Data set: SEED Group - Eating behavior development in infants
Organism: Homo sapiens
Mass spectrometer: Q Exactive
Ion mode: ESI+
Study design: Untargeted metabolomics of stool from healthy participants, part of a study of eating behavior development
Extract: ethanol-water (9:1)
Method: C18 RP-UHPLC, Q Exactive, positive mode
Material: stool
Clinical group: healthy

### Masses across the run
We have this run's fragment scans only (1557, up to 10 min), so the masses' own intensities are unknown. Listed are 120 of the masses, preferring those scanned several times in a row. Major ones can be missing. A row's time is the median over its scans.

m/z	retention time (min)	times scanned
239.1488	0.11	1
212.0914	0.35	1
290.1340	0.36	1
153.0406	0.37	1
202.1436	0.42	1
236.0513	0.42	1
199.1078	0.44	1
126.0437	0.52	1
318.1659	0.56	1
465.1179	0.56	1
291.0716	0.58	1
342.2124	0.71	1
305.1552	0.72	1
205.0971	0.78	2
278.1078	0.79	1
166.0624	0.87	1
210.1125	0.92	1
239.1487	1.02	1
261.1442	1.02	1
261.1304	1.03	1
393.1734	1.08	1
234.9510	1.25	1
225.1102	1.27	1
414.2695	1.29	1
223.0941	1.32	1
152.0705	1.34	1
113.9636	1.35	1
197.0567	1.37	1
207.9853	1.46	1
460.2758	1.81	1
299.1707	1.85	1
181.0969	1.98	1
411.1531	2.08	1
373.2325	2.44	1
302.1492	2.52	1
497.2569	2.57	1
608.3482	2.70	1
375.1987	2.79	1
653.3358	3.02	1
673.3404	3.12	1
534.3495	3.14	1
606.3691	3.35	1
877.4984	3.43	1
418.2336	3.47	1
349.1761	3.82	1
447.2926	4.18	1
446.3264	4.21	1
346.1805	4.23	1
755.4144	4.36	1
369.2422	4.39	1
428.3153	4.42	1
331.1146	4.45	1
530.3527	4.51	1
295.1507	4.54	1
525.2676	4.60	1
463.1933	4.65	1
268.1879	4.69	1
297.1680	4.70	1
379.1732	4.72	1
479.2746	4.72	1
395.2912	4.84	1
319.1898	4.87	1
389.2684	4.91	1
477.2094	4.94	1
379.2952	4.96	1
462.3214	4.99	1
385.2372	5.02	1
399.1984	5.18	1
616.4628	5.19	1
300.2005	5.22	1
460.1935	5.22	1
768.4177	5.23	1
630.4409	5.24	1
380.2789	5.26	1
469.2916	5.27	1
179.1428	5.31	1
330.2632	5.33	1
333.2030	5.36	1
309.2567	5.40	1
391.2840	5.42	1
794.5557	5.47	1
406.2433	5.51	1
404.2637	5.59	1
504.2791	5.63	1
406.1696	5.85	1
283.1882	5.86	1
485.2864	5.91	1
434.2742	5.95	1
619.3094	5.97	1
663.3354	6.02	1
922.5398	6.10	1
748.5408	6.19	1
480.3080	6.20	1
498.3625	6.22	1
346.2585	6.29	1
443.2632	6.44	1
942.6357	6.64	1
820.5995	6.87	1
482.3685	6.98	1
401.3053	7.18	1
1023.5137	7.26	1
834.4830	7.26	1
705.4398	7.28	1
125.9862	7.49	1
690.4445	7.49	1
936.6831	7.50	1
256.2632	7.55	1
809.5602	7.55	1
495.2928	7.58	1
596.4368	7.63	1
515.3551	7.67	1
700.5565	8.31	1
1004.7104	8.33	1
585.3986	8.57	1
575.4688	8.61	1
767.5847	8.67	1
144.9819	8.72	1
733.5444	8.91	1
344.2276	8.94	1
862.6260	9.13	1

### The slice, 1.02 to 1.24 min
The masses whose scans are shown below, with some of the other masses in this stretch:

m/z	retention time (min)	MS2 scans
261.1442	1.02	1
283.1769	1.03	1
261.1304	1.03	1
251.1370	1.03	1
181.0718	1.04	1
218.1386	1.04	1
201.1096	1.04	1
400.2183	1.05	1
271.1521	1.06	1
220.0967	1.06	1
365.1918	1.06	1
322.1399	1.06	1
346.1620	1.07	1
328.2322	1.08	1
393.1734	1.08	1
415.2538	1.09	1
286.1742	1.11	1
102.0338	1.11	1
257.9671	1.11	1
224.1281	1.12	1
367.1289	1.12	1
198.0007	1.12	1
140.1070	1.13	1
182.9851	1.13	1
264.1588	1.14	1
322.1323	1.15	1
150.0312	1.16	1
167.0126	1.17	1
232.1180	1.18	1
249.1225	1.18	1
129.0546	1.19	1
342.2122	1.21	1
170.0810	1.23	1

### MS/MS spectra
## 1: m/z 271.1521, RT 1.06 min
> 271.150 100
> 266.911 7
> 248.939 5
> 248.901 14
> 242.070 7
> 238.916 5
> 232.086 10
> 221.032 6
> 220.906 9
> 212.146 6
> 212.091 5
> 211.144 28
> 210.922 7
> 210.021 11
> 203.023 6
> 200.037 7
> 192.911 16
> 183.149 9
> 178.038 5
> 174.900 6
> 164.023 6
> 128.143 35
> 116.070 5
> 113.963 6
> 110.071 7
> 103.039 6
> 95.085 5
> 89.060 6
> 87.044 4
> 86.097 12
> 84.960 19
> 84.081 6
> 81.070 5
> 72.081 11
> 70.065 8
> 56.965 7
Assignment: Reads as inorganic or metal-containing ion. A better scan would help confirm this. Estimated probability 0.65.

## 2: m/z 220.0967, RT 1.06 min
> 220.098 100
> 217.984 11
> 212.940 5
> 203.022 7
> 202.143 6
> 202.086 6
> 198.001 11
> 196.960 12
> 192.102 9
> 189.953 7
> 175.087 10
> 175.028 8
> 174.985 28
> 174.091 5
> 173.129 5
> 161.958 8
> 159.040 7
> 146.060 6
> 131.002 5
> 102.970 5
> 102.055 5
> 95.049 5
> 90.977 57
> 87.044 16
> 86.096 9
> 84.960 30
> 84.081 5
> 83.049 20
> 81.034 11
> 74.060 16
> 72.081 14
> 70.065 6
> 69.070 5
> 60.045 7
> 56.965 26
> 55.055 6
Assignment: Tentative composition C12H14NO3+.

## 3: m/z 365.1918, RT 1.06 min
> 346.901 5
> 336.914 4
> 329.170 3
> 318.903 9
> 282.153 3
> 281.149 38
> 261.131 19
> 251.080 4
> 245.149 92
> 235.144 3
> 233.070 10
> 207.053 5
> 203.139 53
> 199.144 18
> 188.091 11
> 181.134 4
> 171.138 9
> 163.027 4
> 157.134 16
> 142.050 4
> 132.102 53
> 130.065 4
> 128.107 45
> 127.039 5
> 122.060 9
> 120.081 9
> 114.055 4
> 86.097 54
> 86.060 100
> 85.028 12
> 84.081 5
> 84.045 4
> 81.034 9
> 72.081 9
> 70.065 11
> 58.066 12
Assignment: Likely formula C15H28N2O8 ([M+H]+, ion C15H29N2O8+). Estimated probability 0.93. Likely class: Carboxylic acids and derivatives.
Peak assignments: 58.066 = C3H8N+ | 70.065 = C4H8N+ | 72.081 = C4H10N+ | 81.034 = C5H5O+ | 84.081 = C5H10N+ | 85.028 = C4H5O2+ | 86.060 = C4H8NO+ | 86.097 = C5H12N+ | 114.055 = C5H8NO2+ | 120.081 = C8H10N+ | 122.060 = C7H8NO+ | 127.039 = C6H7O3+ | 128.107 = C7H14NO+ | 132.102 = C6H14NO2+ | 157.134 = C8H17N2O+ | 171.138 = C10H19O2+ | 188.091 = C8H14NO4+ | 199.144 = C10H19N2O2+ | 203.139 = C9H19N2O3+ | 245.149 = C11H21N2O4+ | 281.149 = C14H21N2O4+

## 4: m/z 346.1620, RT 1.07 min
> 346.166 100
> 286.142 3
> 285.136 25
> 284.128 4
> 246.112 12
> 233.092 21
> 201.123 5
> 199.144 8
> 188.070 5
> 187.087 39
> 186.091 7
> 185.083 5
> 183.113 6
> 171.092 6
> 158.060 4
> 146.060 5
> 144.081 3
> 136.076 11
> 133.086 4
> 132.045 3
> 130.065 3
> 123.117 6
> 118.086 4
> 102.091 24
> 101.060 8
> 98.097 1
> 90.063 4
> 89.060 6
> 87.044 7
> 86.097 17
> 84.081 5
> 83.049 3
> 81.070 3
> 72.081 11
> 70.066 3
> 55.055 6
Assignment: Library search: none. No formula scored well. Low-mass fragments fit 144.081 C10H10N+, 136.076 C8H10NO+, 130.065 C9H8N+, 123.117 C9H15+, 118.086 C5H12NO2+, 101.060 C5H9O2+, 89.060 C4H9O2+, 87.044 C4H7O2+, 86.097 C5H12N+, 84.081 C5H10N+, 83.049 C5H7O+, 81.070 C6H9+, 72.081 C4H10N+, 70.066 C4H8N+, 55.055 C4H7+. Commonly read as 136.076 (tyrosine immonium), 89.060 (polyethylene glycol unit), 86.097 (leucine or isoleucine immonium), though other structures fit.

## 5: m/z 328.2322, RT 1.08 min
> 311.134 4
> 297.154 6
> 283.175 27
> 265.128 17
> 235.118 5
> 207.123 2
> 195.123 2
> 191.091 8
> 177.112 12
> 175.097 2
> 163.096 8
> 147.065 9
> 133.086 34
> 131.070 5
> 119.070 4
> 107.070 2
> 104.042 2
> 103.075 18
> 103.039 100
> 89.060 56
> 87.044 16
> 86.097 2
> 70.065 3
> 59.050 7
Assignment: Likely formula C14H30O7 ([M+NH4]+, ion C14H34NO7+). Estimated probability 0.88.
Peak assignments: 59.050 = C3H7O+ | 87.044 = C4H7O2+ | 89.060 = C4H9O2+ | 103.039 = C4H7O3+ | 103.075 = C5H11O2+ | 131.070 = C6H11O3+ | 147.065 = C6H11O4+ | 163.096 = C7H15O4+ | 177.112 = C8H17O4+ | 283.175 = C12H27O7+ (loss of C2H7N)

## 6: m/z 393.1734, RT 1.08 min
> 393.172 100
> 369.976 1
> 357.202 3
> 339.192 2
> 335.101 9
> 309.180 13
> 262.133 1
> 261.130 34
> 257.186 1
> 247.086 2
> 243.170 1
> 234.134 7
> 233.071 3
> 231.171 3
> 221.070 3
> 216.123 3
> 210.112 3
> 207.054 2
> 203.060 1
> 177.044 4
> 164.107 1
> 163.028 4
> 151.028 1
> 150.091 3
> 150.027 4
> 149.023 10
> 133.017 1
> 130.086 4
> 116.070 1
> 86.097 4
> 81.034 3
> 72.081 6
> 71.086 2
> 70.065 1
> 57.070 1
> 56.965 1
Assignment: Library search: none. No formula scored well. Neutral losses: C5H8O4 to 261.130. Low-mass fragments fit 150.091 C9H12NO+, 86.097 C5H12N+, 81.034 C5H5O+, 72.081 C4H10N+, 71.086 C5H11+.

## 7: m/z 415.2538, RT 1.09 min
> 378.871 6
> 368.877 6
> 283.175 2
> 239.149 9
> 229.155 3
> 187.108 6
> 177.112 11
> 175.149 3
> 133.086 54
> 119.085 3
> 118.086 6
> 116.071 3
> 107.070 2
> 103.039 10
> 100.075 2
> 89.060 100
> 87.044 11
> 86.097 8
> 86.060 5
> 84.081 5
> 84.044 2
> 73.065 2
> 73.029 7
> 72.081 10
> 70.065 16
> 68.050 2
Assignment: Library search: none. No formula scored well. Low-mass fragments fit 118.086 C5H12NO2+, 103.039 C4H7O3+, 89.060 C4H9O2+, 87.044 C4H7O2+, 86.097 C5H12N+, 86.060 C4H8NO+, 84.081 C5H10N+, 73.029 C3H5O2+, 72.081 C4H10N+, 70.065 C4H8N+. Commonly read as 89.060 (polyethylene glycol unit), 70.065 (proline immonium), though other structures fit.

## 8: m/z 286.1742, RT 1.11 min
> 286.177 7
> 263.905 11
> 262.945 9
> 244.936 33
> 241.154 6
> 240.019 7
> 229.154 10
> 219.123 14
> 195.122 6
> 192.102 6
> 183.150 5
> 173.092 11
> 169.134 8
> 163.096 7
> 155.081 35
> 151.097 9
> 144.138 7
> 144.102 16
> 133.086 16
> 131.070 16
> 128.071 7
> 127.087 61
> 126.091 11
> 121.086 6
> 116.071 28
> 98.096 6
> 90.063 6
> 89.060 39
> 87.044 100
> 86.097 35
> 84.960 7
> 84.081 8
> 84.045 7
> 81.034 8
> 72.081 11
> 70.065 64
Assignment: Likely formula C13H23N3O4 ([M+H]+, ion C13H24N3O4+). Estimated probability 0.74.
Peak assignments: 70.065 = C4H8N+ | 72.081 = C4H10N+ | 81.034 = C5H5O+ | 84.045 = C4H6NO+ | 84.081 = C5H10N+ | 86.097 = C5H12N+ | 87.044 = C4H7O2+ | 89.060 = C4H9O2+ | 98.096 = C6H12N+ | 116.071 = C5H10NO2+ | 121.086 = C5H13O3+ | 126.091 = C7H12NO+ | 127.087 = C6H11N2O+ | 128.071 = C6H10NO2+ | 131.070 = C6H11O3+ | 144.102 = C7H14NO2+ | 144.138 = C8H18NO+ | 151.097 = C6H15O4+ | 155.081 = C7H11N2O2+ | 163.096 = C7H15O4+ | 169.134 = C9H17N2O+ | 173.092 = C7H13N2O3+ | 183.150 = C10H19N2O+ | 192.102 = C11H14NO2+ | 229.154 = C11H21N2O3+ (loss of C2H3NO) | 241.154 = C12H21N2O3+ (loss of CH3NO) | 286.177 = C13H24N3O4+ precursor

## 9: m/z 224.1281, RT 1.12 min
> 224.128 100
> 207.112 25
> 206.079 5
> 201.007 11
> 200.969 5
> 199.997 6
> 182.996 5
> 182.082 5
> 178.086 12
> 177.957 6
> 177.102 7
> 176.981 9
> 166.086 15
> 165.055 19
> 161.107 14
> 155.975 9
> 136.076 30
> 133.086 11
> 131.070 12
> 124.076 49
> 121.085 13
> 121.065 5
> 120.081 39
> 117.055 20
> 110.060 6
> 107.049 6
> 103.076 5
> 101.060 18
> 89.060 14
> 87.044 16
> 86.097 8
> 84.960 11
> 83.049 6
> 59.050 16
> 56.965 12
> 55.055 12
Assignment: Tentative composition C12H18NO3+. Estimated probability 0.78.
Peak assignments: 55.055 = C4H7+ | 59.050 = C3H7O+ | 83.049 = C5H7O+ | 86.097 = C5H12N+ | 87.044 = C4H7O2+ | 101.060 = C5H9O2+ | 103.076 = C5H11O2+ | 107.049 = C7H7O+ | 110.060 = C6H8NO+ | 117.055 = C5H9O3+ | 120.081 = C8H10N+ | 121.065 = C8H9O+ | 124.076 = C7H10NO+ | 131.070 = C6H11O3+ (loss of C6H7N) | 136.076 = C8H10NO+ (loss of C4H8O2) | 165.055 = C9H9O3+ (loss of C3H9N) | 166.086 = C9H12NO2+ (loss of C3H6O) | 178.086 = C10H12NO2+ (loss of C2H6O) | 182.082 = C9H12NO3+ (loss of C3H6) | 224.128 = C12H18NO3+ precursor

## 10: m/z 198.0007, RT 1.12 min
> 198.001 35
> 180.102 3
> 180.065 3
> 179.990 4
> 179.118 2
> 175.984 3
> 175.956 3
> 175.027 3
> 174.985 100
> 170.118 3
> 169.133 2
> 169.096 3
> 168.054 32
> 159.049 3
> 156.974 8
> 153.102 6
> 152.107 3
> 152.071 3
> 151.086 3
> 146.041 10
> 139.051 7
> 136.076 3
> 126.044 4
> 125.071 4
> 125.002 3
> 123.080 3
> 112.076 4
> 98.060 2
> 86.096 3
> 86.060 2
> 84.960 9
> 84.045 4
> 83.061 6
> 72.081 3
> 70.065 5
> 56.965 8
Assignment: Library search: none. No formula scored well.

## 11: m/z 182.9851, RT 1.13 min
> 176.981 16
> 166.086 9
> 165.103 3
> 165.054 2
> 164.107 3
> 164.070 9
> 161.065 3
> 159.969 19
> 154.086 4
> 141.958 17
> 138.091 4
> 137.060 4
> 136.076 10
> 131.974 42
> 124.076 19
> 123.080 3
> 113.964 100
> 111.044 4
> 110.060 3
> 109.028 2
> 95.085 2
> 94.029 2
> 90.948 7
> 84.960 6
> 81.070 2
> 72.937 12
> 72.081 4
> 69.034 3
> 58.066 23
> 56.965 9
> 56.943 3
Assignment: Probably not a sample metabolite as such: iron adduct ion, FeC5H7N2O2+. A better scan would help confirm this. Estimated probability 0.92.

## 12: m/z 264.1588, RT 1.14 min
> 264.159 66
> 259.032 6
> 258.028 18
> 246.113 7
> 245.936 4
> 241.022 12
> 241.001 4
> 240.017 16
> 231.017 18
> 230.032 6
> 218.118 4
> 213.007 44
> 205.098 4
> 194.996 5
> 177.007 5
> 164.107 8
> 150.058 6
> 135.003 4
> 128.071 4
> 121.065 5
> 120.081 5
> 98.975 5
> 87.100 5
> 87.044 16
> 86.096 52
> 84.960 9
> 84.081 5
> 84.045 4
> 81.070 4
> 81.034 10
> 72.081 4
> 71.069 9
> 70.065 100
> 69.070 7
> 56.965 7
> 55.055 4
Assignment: Likely formula C15H21NO3 ([M+H]+, ion C15H22NO3+). Estimated probability 0.81.
Peak assignments: 69.070 = C5H9+ | 70.065 = C4H8N+ | 72.081 = C4H10N+ | 81.034 = C5H5O+ | 84.081 = C5H10N+ | 86.096 = C5H12N+ | 87.044 = C4H7O2+ | 120.081 = C8H10N+ | 121.065 = C8H9O+ | 164.107 = C10H14NO+ | 264.159 = C15H22NO3+ precursor

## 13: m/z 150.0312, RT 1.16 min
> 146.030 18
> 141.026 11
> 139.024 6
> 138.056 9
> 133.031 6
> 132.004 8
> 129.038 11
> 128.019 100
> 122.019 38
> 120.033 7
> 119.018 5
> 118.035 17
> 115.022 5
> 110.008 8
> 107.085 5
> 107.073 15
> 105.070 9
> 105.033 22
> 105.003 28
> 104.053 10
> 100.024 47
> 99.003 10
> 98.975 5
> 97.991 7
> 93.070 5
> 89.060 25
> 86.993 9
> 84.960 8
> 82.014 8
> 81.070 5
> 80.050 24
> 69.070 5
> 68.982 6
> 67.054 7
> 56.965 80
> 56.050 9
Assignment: Tentative composition C6H9KNO+. Another ion of the same compound would help confirm this. Much of the strong signal is not assigned to this ion.

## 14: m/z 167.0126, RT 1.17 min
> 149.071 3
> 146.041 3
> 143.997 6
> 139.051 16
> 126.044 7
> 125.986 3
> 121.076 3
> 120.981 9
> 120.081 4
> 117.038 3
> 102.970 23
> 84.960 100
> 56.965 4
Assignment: Reads as inorganic or metal-containing ion. Estimated probability 0.80.

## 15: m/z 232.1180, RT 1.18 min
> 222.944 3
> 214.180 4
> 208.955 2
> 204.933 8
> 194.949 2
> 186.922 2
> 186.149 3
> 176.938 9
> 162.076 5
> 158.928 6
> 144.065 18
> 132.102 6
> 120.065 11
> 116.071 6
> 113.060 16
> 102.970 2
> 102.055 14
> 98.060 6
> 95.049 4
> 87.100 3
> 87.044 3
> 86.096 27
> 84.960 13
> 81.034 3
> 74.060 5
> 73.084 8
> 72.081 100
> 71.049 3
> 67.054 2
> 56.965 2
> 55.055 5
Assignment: Likely formula C10H17NO5 ([M+H]+, ion C10H18NO5+). Estimated probability 0.92. Likely class: Carboxylic acids and derivatives. A better scan would help confirm this.
Peak assignments: 55.055 = C4H7+ | 72.081 = C4H10N+ | 74.060 = C3H8NO+ | 86.096 = C5H12N+ | 98.060 = C5H8NO+ | 102.055 = C4H8NO2+ | 113.060 = C6H9O2+ | 116.071 = C5H10NO2+ | 120.065 = C4H10NO3+ | 132.102 = C6H14NO2+ | 144.065 = C6H10NO3+ (loss of C4H8O2) | 162.076 = C6H12NO4+ (loss of C4H6O)

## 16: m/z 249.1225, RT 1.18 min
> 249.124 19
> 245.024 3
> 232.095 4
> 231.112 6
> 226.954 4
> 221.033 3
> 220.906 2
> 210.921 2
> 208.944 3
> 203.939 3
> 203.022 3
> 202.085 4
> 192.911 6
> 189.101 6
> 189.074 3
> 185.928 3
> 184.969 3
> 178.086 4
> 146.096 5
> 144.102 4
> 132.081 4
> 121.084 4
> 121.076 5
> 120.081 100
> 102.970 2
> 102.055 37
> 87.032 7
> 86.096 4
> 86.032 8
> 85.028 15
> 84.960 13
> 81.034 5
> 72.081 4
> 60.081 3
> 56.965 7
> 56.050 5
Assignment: Likely formula C13H16N2O3 ([M+H]+, ion C13H17N2O3+). Estimated probability 0.82. Likely class: Carboxylic acids and derivatives.
Possible structures for C13H16N2O3 [M+H]+ (probability): NC(Cc1ccccc1)C(=O)N1CCC1C(=O)O 0.23 | CC1OC(=O)C1NC(=O)C(N)Cc1ccccc1 0.04 | not listed 0.73
Peak assignments: 56.050 = C3H6N+ | 81.034 = C5H5O+ | 85.028 = C4H5O2+ | 86.096 = C5H12N+ | 102.055 = C4H8NO2+ | 120.081 = C8H10N+ | 121.076 = C7H9N2+ | 144.102 = C7H14NO2+ | 146.096 = C10H12N+ | 231.112 = C13H15N2O2+ (loss of H2O) | 249.124 = C13H17N2O3+ precursor

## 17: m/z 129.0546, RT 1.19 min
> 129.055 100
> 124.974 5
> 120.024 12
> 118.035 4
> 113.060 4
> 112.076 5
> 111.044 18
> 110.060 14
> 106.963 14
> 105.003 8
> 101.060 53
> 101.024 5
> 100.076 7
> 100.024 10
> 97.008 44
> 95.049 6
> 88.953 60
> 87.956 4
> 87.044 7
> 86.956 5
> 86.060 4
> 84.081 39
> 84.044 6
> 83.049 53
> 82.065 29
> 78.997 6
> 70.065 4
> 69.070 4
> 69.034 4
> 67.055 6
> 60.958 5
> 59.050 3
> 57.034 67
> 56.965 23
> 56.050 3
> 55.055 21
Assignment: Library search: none. No formula scored well. Neutral losses: H2O to 111.044, CO to 101.060, CH2O2 to 83.049, C2H2O3 to 55.055. Low-mass fragments fit 101.024 C4H5O3+, 95.049 C6H7O+, 87.044 C4H7O2+, 84.044 C4H6NO+, 83.049 C5H7O+, 69.070 C5H9+, 69.034 C4H5O+, 67.055 C5H7+, 59.050 C3H7O+, 57.034 C3H5O+, 55.055 C4H7+.

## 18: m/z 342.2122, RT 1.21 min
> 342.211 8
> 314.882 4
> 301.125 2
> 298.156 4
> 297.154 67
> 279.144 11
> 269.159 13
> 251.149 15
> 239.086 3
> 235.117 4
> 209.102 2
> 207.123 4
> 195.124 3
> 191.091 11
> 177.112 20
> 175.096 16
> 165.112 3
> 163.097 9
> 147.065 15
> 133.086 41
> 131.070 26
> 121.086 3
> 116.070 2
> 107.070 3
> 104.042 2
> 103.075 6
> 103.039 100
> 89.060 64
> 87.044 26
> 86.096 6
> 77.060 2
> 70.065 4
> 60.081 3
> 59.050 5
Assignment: [M+NH4]+ of C14H28O8; a weak lead is CCOC(=O)COCCOCCOCCOCCOCCO or something close to it. Estimated probability 0.51.
Possible structures for C14H28O8 [M+NH4]+ (probability): CCOC(=O)COCCOCCOCCOCCOCCO 0.42 | not listed 0.58
Peak assignments: 59.050 = C3H7O+ | 87.044 = C4H7O2+ | 89.060 = C4H9O2+ | 103.039 = C4H7O3+ | 103.075 = C5H11O2+ | 131.070 = C6H11O3+ | 147.065 = C6H11O4+ | 163.097 = C7H15O4+ | 175.096 = C8H15O4+ | 177.112 = C8H17O4+ | 207.123 = C9H19O5+ | 251.149 = C11H23O6+ (loss of C3H9NO2) | 269.159 = C11H25O7+ (loss of C3H7NO) | 279.144 = C12H23O7+ | 297.154 = C12H25O8+ (loss of C2H7N) | 342.211 = C14H32NO8+ precursor

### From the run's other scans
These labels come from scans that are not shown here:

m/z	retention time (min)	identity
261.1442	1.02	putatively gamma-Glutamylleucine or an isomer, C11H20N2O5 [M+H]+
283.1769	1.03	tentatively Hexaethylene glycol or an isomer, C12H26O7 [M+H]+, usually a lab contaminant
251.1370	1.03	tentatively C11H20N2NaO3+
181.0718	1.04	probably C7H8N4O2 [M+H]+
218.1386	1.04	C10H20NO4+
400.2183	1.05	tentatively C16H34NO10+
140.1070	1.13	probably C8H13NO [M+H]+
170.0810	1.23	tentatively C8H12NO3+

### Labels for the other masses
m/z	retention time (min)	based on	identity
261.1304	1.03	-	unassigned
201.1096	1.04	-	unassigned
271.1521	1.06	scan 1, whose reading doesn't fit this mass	unassigned
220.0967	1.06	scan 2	tentatively C12H14NO3+
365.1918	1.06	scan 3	probably C15H28N2O8 [M+H]+
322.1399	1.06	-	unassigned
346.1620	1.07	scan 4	unassigned
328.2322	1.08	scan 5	probably C14H30O7 [M+NH4]+
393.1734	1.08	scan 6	unassigned
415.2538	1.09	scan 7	unassigned
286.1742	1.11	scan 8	probably C13H23N3O4 [M+H]+
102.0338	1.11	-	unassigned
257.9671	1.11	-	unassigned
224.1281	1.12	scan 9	tentatively C12H18NO3+
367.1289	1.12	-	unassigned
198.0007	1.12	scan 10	unassigned
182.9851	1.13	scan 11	probably an iron adduct ion
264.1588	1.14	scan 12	probably C15H21NO3 [M+H]+
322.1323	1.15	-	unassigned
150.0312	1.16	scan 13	tentatively C6H9KNO+ (the spectrum may be mixed)
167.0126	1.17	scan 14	probably an inorganic or metal-containing ion
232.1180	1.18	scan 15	probably C10H17NO5 [M+H]+
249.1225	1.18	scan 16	probably C13H16N2O3 [M+H]+
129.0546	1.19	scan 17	unassigned
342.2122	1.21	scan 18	tentatively CCOC(=O)COCCOCCOCCOCCOCCO or an isomer, C14H28O8 [M+NH4]+, usually a lab contaminant